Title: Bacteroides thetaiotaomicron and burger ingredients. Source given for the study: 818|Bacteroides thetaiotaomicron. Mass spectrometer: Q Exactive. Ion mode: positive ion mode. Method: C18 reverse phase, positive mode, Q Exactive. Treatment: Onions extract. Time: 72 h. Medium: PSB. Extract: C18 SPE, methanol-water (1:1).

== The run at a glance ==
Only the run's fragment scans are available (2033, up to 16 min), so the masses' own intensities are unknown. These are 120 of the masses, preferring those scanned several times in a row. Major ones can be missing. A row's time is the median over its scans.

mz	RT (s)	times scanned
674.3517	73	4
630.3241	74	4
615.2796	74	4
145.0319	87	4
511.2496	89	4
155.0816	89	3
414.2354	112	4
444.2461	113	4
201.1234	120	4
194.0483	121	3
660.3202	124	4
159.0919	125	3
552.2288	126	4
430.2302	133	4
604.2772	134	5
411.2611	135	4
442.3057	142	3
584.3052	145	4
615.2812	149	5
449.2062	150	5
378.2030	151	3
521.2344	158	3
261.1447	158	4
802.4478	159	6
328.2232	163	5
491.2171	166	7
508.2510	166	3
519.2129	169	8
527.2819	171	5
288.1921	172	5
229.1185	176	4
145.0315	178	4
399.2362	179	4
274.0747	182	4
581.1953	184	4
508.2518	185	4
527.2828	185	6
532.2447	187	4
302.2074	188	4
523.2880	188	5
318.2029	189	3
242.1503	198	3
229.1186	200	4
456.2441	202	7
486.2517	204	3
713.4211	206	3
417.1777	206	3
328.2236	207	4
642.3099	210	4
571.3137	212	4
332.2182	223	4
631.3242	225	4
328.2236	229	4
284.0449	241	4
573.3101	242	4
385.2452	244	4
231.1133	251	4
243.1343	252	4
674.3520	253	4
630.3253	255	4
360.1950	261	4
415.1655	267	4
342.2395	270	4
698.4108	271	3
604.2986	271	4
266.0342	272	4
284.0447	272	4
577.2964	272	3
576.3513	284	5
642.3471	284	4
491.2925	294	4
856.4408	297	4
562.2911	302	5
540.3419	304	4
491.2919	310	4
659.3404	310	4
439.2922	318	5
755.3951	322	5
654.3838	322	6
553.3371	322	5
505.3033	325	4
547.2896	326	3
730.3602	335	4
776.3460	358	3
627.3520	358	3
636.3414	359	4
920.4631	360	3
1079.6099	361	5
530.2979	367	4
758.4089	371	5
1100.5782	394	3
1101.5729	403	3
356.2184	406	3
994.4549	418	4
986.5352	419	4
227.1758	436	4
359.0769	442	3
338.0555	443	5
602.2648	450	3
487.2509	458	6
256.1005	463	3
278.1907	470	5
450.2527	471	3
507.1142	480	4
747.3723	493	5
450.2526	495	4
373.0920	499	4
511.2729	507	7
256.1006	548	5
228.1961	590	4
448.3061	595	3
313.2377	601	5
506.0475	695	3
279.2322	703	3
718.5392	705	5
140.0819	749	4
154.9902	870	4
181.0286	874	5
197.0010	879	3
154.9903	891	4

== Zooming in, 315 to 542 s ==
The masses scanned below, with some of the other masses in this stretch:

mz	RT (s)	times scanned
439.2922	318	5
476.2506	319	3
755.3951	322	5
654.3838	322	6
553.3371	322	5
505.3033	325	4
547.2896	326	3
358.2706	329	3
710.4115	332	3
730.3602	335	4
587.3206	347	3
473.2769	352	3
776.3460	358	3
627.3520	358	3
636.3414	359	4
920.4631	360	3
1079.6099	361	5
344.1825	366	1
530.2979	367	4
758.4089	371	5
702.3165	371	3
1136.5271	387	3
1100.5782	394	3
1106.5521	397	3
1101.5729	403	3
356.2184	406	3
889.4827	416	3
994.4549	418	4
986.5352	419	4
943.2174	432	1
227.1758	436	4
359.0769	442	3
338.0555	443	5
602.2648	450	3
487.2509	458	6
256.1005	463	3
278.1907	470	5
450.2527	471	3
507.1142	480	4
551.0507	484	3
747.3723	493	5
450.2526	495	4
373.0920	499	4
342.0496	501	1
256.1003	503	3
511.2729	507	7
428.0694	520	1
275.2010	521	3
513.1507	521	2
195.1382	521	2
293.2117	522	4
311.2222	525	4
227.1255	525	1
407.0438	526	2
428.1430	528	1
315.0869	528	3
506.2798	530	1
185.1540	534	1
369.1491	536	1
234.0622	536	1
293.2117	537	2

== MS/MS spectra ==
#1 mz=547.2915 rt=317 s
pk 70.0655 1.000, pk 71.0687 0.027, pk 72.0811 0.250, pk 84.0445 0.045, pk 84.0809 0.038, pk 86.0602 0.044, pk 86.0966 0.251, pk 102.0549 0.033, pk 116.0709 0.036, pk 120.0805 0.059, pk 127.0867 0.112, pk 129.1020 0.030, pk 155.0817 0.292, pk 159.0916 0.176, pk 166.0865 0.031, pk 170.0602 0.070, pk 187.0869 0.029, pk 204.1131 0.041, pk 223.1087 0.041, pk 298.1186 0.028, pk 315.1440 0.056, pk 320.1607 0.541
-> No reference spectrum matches. Candidate ion formulas, none certain: C31H39N4O5+, score 0.11. By mass alone: 159.0916 C10H11N2+, 155.0817 C7H11N2O2+, 127.0867 C6H11N2O+, 120.0805 C8H10N+, 86.0966 C5H12N+, 72.0811 C4H10N+, 70.0655 C4H8N+. Commonly read as 159.0916 (tryptophan immonium), 86.0966 (leucine or isoleucine immonium), 70.0655 (proline immonium), though other structures fit.

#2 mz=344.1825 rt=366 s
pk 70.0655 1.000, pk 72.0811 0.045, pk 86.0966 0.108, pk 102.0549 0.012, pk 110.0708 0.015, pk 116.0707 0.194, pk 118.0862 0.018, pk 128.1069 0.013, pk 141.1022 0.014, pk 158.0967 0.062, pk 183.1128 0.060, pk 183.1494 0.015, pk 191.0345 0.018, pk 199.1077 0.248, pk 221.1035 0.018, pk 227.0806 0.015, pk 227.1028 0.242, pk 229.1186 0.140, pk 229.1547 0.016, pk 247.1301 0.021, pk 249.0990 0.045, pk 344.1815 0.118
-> Tentatively Pro-Glu-Val, CC(C)C(NC(=O)C(CCC(=O)O)NC(=O)C1CCCN1)C(=O)O or a related isomer (C15H25N3O6, [M+H]+). Estimated probability 0.53.
Peaks:
- 70.0655: C4H8N+
- 72.0811: C4H10N+
- 86.0966: C5H12N+
- 116.0707: C5H10NO2+
- 158.0967: C11H12N+
- 183.1128: C9H15N2O2+
- 199.1077: C9H15N2O3+
- 227.1028: C10H15N2O4+
- 229.1186: C10H17N2O4+
- 344.1815: precursor
Possible structures for C15H25N3O6 [M+H]+ (probability):
- Pro-Glu-Val, CC(C)C(NC(=O)C(CCC(=O)O)NC(=O)C1CCCN1)C(=O)O (44%)
- other (56%)

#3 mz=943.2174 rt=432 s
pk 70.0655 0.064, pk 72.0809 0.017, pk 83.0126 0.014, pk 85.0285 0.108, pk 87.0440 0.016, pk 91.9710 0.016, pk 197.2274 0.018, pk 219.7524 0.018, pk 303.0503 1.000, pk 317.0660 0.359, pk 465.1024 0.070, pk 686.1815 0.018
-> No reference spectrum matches. No confident formula. By mass alone: 85.0285 C4H5O2+, 70.0655 C4H8N+.

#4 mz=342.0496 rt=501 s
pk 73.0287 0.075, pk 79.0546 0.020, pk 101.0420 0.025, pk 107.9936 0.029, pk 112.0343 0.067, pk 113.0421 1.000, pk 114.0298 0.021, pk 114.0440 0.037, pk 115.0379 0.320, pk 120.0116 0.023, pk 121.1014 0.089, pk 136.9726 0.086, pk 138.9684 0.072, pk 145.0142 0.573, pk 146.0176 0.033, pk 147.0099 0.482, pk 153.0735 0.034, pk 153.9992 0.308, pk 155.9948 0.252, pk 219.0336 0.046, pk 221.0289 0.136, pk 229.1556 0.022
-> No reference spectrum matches. No confident formula. By mass alone: 121.1014 C9H13+, 73.0287 C3H5O2+.

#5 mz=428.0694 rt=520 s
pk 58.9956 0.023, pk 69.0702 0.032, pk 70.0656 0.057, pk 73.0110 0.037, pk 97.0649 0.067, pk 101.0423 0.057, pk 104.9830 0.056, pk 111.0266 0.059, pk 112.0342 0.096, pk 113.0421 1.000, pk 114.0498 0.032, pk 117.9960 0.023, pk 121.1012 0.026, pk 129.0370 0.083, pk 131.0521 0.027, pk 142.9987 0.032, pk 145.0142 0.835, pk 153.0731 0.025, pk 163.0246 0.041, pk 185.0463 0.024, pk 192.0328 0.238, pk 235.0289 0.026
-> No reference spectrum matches. No confident formula. By mass alone: 97.0649 C6H9O+, 70.0656 C4H8N+.

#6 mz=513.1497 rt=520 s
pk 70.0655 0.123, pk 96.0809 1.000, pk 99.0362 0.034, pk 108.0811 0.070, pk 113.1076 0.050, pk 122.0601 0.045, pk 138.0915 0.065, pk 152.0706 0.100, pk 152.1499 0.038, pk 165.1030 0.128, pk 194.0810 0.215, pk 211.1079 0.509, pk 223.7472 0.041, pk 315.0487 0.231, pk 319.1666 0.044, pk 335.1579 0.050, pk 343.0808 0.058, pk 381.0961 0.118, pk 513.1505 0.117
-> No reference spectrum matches. No confident formula. By mass alone: 165.1030 C9H13N2O+, 152.0706 C8H10NO2+, 138.0915 C8H12NO+, 113.1076 C6H13N2+, 108.0811 C7H10N+, 96.0809 C6H10N+, 70.0655 C4H8N+.

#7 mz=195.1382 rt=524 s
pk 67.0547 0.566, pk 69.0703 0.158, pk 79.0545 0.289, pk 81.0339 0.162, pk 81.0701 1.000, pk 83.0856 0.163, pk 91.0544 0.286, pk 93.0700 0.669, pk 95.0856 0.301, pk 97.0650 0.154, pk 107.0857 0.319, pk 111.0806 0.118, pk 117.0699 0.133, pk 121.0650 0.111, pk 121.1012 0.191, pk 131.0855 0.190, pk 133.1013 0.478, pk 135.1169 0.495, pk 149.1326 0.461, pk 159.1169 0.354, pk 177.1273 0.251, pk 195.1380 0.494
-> The ion is C12H19O2+. Estimated probability 1.00.
Peaks:
- 67.0547: C5H7+
- 69.0703: C5H9+
- 79.0545: C6H7+
- 81.0339: C5H5O+
- 81.0701: C6H9+
- 83.0856: C6H11+
- 91.0544: C7H7+
- 93.0700: C7H9+
- 95.0856: C7H11+
- 97.0650: C6H9O+ loss of C6H10O
- 107.0857: C8H11+ loss of C4H8O2
- 111.0806: C7H11O+ loss of C5H8O
- 117.0699: C9H9+
- 121.0650: C8H9O+ loss of C4H10O
- 121.1012: C9H13+ loss of C3H6O2
- 131.0855: C10H11+
- 133.1013: C10H13+ loss of C2H6O2
- 135.1169: C10H15+ loss of C2H4O2
- 149.1326: C11H17+ loss of CH2O2
- 159.1169: C12H15+ loss of 2 H2O
- 177.1273: C12H17O+ loss of H2O
- 195.1380: precursor

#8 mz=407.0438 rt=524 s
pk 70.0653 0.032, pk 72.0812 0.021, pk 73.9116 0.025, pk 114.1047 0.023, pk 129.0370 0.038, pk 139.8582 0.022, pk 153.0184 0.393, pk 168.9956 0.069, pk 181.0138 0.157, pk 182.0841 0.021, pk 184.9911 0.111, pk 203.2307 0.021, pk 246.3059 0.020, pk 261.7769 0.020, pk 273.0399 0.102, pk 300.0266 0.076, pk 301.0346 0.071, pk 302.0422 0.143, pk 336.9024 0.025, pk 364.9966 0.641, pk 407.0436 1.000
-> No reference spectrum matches. Candidate ion formulas, none certain: C18H15O9S+, score 0.55. If right, neutral C18H14O9S, [M+H]+. Assuming C18H15O9S+: assigned product ions: 364.9966 C15H9O9S+, 301.0346 C15H9O7+, 273.0399 C14H9O6+, 184.9911 C7H5O4S+, 181.0138 C8H5O5+, 168.9956 C7H5O3S+, 153.0184 C7H5O4+, 129.0370 C6H9OS+. Neutral losses: C3H6 to 364.9966.

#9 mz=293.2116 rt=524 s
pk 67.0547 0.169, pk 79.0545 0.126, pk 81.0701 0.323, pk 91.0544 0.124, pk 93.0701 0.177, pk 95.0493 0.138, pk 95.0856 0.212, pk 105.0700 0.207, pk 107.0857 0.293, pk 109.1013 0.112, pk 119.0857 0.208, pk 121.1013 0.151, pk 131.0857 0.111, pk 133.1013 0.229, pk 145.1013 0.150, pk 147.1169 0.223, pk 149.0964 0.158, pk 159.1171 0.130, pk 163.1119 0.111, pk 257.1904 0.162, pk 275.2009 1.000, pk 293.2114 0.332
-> The ion is C18H29O3+. Estimated probability 1.00.
Peaks:
- 67.0547: C5H7+
- 79.0545: C6H7+
- 81.0701: C6H9+
- 91.0544: C7H7+
- 93.0701: C7H9+
- 95.0493: C6H7O+
- 95.0856: C7H11+
- 105.0700: C8H9+
- 107.0857: C8H11+
- 109.1013: C8H13+
- 119.0857: C9H11+
- 121.1013: C9H13+
- 131.0857: C10H11+
- 133.1013: C10H13+
- 145.1013: C11H13+
- 147.1169: C11H15+
- 149.0964: C10H13O+
- 159.1171: C12H15+
- 163.1119: C11H15O+
- 257.1904: C18H25O+ loss of 2 H2O
- 275.2009: C18H27O2+ loss of H2O
- 293.2114: precursor

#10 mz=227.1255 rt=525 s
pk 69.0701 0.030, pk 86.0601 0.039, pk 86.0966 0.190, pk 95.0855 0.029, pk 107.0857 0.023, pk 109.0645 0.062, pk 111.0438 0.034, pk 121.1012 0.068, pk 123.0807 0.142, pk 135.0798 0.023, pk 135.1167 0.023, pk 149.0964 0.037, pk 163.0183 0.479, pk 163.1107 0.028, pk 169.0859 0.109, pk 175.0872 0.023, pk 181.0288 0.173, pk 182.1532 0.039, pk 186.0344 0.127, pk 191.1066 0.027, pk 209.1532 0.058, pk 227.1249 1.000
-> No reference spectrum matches. No confident formula. By mass alone: 86.0966 C5H12N+, 69.0701 C5H9+. Commonly read as 86.0966 (leucine or isoleucine immonium), though other structures fit.

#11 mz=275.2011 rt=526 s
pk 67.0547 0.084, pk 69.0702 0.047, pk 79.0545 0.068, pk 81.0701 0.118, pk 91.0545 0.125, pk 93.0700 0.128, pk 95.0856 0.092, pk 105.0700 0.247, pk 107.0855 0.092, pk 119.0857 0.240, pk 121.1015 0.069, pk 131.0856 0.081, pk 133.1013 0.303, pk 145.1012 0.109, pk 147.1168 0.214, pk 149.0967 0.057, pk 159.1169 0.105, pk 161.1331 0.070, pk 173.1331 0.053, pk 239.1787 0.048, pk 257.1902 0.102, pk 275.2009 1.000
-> The ion is C18H27O2+. Possibly formed in the source. Estimated probability 1.00.
Peaks:
- 67.0547: C5H7+
- 69.0702: C5H9+
- 79.0545: C6H7+
- 81.0701: C6H9+
- 91.0545: C7H7+
- 93.0700: C7H9+
- 95.0856: C7H11+
- 105.0700: C8H9+
- 107.0855: C8H11+
- 119.0857: C9H11+
- 121.1015: C9H13+
- 131.0856: C10H11+
- 133.1013: C10H13+
- 145.1012: C11H13+
- 147.1168: C11H15+
- 149.0967: C10H13O+
- 159.1169: C12H15+
- 161.1331: C12H17+
- 173.1331: C13H17+
- 239.1787: C18H23+ loss of 2 H2O
- 257.1902: C18H25O+ loss of H2O
- 275.2009: precursor

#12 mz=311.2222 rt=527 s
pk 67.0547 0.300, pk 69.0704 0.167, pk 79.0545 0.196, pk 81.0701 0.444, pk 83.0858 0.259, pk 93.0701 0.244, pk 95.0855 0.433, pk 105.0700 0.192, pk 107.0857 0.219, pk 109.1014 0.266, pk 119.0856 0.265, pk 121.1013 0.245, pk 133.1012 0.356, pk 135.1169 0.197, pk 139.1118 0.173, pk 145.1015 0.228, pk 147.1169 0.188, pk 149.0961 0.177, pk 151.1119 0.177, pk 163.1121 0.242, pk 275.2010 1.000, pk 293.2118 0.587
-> The ion is C18H31O4+. Estimated probability 1.00.
Peaks:
- 67.0547: C5H7+
- 69.0704: C5H9+
- 79.0545: C6H7+
- 81.0701: C6H9+
- 83.0858: C6H11+
- 93.0701: C7H9+
- 95.0855: C7H11+
- 105.0700: C8H9+
- 107.0857: C8H11+
- 109.1014: C8H13+
- 119.0856: C9H11+
- 121.1013: C9H13+
- 133.1012: C10H13+
- 135.1169: C10H15+
- 139.1118: C9H15O+
- 145.1015: C11H13+
- 147.1169: C11H15+
- 149.0961: C10H13O+
- 151.1119: C10H15O+
- 163.1121: C11H15O+
- 275.2010: C18H27O2+ loss of 2 H2O
- 293.2118: C18H29O3+ loss of H2O

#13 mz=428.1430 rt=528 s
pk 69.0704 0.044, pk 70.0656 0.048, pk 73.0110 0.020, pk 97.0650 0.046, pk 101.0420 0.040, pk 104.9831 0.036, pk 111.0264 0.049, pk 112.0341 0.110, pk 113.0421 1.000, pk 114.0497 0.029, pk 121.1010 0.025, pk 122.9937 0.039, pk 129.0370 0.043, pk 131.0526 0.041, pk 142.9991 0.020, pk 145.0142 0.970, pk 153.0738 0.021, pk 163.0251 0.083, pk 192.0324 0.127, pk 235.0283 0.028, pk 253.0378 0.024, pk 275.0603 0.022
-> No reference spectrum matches. No confident formula.

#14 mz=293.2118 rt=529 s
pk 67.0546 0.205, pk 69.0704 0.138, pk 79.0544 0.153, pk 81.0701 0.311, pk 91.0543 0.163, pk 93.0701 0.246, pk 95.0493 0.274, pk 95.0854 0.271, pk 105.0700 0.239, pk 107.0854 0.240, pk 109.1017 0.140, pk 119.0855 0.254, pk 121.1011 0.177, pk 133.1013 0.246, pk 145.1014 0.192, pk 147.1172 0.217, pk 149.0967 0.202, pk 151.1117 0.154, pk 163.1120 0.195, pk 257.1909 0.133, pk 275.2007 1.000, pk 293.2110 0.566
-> The ion is C18H29O3+. Estimated probability 1.00.
Peaks:
- 67.0546: C5H7+
- 69.0704: C5H9+
- 79.0544: C6H7+
- 81.0701: C6H9+
- 91.0543: C7H7+
- 93.0701: C7H9+
- 95.0493: C6H7O+
- 95.0854: C7H11+
- 105.0700: C8H9+
- 107.0854: C8H11+
- 109.1017: C8H13+
- 119.0855: C9H11+
- 121.1011: C9H13+
- 133.1013: C10H13+
- 145.1014: C11H13+
- 147.1172: C11H15+
- 149.0967: C10H13O+
- 151.1117: C10H15O+
- 163.1120: C11H15O+
- 257.1909: C18H25O+ loss of 2 H2O
- 275.2007: C18H27O2+ loss of H2O
- 293.2110: precursor

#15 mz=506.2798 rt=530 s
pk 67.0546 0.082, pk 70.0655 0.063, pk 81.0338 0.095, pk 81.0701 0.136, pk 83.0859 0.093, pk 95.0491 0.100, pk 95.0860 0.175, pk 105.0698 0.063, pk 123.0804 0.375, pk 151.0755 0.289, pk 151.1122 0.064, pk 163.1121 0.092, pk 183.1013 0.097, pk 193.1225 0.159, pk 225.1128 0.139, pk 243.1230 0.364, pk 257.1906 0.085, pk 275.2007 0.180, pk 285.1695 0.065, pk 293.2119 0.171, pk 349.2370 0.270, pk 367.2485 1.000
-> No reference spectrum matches. Candidate ion formulas, none certain: C24H46NO6P2+, score 0.36. By mass alone: 163.1121 C11H15O+, 151.1122 C10H15O+, 123.0804 C8H11O+, 105.0698 C8H9+, 95.0860 C7H11+, 95.0491 C6H7O+, 83.0859 C6H11+, 81.0701 C6H9+, 81.0338 C5H5O+, 70.0655 C4H8N+, 67.0546 C5H7+.

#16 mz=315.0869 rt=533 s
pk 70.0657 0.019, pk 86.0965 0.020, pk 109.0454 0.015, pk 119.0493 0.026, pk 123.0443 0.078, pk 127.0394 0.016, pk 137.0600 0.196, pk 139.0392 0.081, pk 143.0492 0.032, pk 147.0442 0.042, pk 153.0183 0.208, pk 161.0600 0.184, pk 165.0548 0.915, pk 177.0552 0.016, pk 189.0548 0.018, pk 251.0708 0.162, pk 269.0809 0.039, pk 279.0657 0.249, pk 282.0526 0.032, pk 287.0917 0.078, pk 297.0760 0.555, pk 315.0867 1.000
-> The ion is C17H15O6+. Estimated probability 1.00.
Peaks:
- 123.0443: C7H7O2+
- 137.0600: C8H9O2+
- 139.0392: C7H7O3+
- 147.0442: C9H7O2+
- 153.0183: C7H5O4+
- 161.0600: C10H9O2+
- 165.0548: C9H9O3+
- 251.0708: C16H11O3+ loss of CH2O2 + H2O
- 269.0809: C16H13O4+ loss of CH2O2
- 279.0657: C17H11O4+ loss of 2 H2O
- 287.0917: C16H15O5+ loss of CO
- 297.0760: C17H13O5+ loss of H2O
- 315.0867: precursor
Possible structures for C17H14O6 [M+H]+ (probability):
- O=C1C(=Cc2cc(O)c(O)c(O)c2)CCc2cc(O)c(O)cc21 (8%)
- COc1cc2c(cc1O)C1(COc3cc(O)cc(O)c3C1=O)C2 (3%)
- other (89%)

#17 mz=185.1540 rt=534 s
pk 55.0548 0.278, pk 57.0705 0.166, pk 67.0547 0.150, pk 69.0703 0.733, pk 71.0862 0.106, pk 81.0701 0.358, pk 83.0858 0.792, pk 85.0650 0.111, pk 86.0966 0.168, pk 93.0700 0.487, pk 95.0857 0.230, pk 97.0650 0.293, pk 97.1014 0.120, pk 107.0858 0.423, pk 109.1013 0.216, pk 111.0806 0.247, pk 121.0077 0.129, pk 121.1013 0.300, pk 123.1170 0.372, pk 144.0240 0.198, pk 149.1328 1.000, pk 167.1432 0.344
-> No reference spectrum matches. No confident formula. Neutral losses: H2O to 167.1432, 2 H2O to 149.1328. By mass alone: 167.1432 C11H19O+, 123.1170 C9H15+, 111.0806 C7H11O+, 109.1013 C8H13+, 97.1014 C7H13+, 97.0650 C6H9O+, 95.0857 C7H11+, 85.0650 C5H9O+, 83.0858 C6H11+, 81.0701 C6H9+, 71.0862 C5H11+, 69.0703 C5H9+, 67.0547 C5H7+, 57.0705 C4H9+, 55.0548 C4H7+.

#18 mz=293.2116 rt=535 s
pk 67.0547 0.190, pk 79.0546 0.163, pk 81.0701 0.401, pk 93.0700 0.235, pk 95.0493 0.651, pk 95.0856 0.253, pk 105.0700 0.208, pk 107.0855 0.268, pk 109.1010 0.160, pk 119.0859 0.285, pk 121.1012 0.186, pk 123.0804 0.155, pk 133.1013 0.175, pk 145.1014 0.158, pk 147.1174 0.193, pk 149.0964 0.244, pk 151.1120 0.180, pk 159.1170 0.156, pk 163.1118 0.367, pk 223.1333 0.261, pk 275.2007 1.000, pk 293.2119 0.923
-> The ion is C18H29O3+. Estimated probability 1.00.
Peaks:
- 67.0547: C5H7+
- 79.0546: C6H7+
- 81.0701: C6H9+
- 93.0700: C7H9+
- 95.0493: C6H7O+
- 95.0856: C7H11+
- 105.0700: C8H9+
- 107.0855: C8H11+
- 109.1010: C8H13+
- 119.0859: C9H11+
- 121.1012: C9H13+
- 123.0804: C8H11O+
- 133.1013: C10H13+
- 145.1014: C11H13+
- 147.1174: C11H15+
- 149.0964: C10H13O+
- 151.1120: C10H15O+
- 159.1170: C12H15+
- 163.1118: C11H15O+
- 223.1333: C13H19O3+ loss of C5H10
- 275.2007: C18H27O2+ loss of H2O
- 293.2119: precursor

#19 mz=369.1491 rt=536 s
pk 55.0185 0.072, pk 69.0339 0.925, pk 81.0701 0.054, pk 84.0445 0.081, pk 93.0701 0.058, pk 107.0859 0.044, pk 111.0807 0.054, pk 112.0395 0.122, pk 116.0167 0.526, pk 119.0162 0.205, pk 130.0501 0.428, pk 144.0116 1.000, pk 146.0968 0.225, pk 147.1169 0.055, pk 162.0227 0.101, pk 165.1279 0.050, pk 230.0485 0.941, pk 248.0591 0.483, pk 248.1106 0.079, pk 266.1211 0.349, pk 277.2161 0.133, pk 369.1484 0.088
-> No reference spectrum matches. Candidate ion formulas, none certain: C17H25N2O5S+, score 0.09. By mass alone: 147.1169 C11H15+, 146.0968 C10H12N+, 130.0501 C5H8NO3+, 112.0395 C5H6NO2+, 111.0807 C7H11O+, 93.0701 C7H9+, 84.0445 C4H6NO+, 81.0701 C6H9+, 69.0339 C4H5O+, 55.0185 C3H3O+.

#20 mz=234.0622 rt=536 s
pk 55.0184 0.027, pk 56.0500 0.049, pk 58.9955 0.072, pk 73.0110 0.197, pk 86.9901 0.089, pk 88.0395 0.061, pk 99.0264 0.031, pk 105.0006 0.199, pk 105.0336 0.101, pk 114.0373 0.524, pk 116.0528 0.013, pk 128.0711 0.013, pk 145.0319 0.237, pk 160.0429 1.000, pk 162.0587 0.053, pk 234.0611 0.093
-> Ion C9H16NO2S2+, likely [M+H]+ of C9H15NO2S2; structure open. Estimated probability 0.82.
Peaks:
- 56.0500: C3H6N+
- 58.9955: C2H3S+
- 73.0110: C3H5S+
- 86.9901: C3H3OS+
- 88.0395: C3H6NO2+
- 105.0006: C3H5O2S+
- 105.0336: C7H5O+
- 114.0373: C5H8NS+
- 145.0319: C6H9O2S+ loss of C3H7NS
- 160.0429: C6H10NO2S+ loss of C3H6S
- 162.0587: C6H12NO2S+ loss of C3H4S
- 234.0611: precursor

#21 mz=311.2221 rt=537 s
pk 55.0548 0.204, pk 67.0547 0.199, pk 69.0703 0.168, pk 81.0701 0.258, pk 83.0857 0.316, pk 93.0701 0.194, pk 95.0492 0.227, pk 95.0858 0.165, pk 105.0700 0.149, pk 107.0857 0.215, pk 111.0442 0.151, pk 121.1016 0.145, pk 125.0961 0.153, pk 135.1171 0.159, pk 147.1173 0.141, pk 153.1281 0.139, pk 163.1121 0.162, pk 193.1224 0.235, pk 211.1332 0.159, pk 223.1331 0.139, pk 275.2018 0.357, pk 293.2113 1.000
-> The ion is C18H31O4+. Estimated probability 1.00.
Peaks:
- 55.0548: C4H7+
- 67.0547: C5H7+
- 69.0703: C5H9+
- 81.0701: C6H9+
- 83.0857: C6H11+
- 93.0701: C7H9+
- 95.0492: C6H7O+
- 95.0858: C7H11+
- 105.0700: C8H9+
- 107.0857: C8H11+
- 111.0442: C6H7O2+
- 121.1016: C9H13+
- 125.0961: C8H13O+
- 135.1171: C10H15+
- 147.1173: C11H15+
- 153.1281: C10H17O+
- 163.1121: C11H15O+
- 193.1224: C12H17O2+
- 211.1332: C12H19O3+
- 223.1331: C13H19O3+ loss of C5H12O
- 275.2018: C18H27O2+ loss of 2 H2O
- 293.2113: C18H29O3+ loss of H2O

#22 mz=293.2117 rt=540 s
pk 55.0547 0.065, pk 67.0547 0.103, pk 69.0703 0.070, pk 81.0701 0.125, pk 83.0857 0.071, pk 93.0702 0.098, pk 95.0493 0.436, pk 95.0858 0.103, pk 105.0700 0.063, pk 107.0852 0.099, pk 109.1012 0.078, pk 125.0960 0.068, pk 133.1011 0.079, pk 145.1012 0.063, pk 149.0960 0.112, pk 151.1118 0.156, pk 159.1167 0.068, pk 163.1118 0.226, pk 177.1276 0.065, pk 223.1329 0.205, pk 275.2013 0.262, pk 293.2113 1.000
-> The ion is C18H29O3+. Estimated probability 1.00.
Peaks:
- 55.0547: C4H7+
- 67.0547: C5H7+
- 69.0703: C5H9+
- 81.0701: C6H9+
- 83.0857: C6H11+
- 93.0702: C7H9+
- 95.0493: C6H7O+
- 95.0858: C7H11+
- 105.0700: C8H9+
- 107.0852: C8H11+
- 109.1012: C8H13+
- 125.0960: C8H13O+
- 133.1011: C10H13+
- 145.1012: C11H13+
- 149.0960: C10H13O+
- 151.1118: C10H15O+
- 159.1167: C12H15+
- 163.1118: C11H15O+
- 177.1276: C12H17O+
- 223.1329: C13H19O3+ loss of C5H10
- 275.2013: C18H27O2+ loss of H2O
- 293.2113: precursor

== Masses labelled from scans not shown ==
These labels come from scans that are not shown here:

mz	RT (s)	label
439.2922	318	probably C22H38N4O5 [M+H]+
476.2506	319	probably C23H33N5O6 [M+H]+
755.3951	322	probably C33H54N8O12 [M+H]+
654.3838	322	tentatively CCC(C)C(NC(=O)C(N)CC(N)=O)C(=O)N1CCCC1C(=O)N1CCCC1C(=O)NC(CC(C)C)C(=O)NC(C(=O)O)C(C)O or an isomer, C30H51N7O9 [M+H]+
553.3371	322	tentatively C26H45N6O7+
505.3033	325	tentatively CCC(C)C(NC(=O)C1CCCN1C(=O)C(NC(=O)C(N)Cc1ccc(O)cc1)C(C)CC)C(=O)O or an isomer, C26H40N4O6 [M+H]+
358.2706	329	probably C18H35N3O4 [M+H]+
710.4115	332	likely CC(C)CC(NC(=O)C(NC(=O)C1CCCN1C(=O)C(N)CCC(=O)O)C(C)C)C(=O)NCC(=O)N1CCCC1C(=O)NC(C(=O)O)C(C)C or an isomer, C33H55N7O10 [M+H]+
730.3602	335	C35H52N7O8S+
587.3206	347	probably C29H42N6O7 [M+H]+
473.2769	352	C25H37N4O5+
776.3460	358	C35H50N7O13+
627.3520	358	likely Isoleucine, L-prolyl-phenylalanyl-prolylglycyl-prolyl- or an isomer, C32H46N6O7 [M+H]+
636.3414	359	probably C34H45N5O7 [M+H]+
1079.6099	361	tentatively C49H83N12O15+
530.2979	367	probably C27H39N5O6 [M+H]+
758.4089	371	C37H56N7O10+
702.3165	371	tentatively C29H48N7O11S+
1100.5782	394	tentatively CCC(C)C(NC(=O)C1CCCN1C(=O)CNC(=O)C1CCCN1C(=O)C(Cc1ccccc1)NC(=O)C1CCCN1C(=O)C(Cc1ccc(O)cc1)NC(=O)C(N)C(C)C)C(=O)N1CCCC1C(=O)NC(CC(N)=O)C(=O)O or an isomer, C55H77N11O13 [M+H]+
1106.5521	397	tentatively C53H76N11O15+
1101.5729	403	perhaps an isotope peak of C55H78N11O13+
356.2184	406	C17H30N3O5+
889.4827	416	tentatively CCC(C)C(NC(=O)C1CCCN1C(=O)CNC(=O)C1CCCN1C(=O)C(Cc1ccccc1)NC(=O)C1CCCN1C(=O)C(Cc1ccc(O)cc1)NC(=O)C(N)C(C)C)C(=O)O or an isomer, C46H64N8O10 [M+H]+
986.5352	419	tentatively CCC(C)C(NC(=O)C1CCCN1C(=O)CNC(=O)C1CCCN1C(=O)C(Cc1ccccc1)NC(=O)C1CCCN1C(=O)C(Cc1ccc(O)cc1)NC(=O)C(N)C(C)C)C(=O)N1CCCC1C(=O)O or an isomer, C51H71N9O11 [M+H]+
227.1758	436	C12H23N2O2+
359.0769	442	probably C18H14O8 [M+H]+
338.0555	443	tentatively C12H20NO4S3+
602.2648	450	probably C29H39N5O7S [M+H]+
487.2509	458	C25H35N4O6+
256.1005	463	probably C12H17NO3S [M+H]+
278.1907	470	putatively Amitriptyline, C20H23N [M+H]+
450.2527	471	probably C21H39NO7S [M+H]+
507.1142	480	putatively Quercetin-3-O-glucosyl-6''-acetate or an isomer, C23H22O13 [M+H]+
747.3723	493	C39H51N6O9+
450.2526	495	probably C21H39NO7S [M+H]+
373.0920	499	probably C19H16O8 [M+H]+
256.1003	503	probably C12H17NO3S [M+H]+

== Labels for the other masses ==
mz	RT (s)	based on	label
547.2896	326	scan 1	unknown
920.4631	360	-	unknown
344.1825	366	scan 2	tentatively Pro-Glu-Val or an isomer, C15H25N3O6 [M+H]+
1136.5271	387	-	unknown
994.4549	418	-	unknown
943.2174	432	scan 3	unknown
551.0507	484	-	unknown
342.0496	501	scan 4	unknown
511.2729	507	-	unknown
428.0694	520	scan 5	unknown
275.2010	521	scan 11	C18H27O2+
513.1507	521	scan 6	unknown
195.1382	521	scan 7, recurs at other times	C12H19O2+ (perhaps background, or a peak's tail)
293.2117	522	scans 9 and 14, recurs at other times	C18H29O3+ (perhaps background, or a peak's tail)
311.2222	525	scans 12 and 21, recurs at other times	C18H31O4+ (perhaps background, or a peak's tail)
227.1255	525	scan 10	unknown
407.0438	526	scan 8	unknown
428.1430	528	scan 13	unknown
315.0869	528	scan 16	C17H15O6+
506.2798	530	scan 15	unknown
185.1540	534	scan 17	unknown
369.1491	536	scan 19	unknown
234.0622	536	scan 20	probably C9H15NO2S2 [M+H]+
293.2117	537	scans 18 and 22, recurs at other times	C18H29O3+ (perhaps background, or a peak's tail)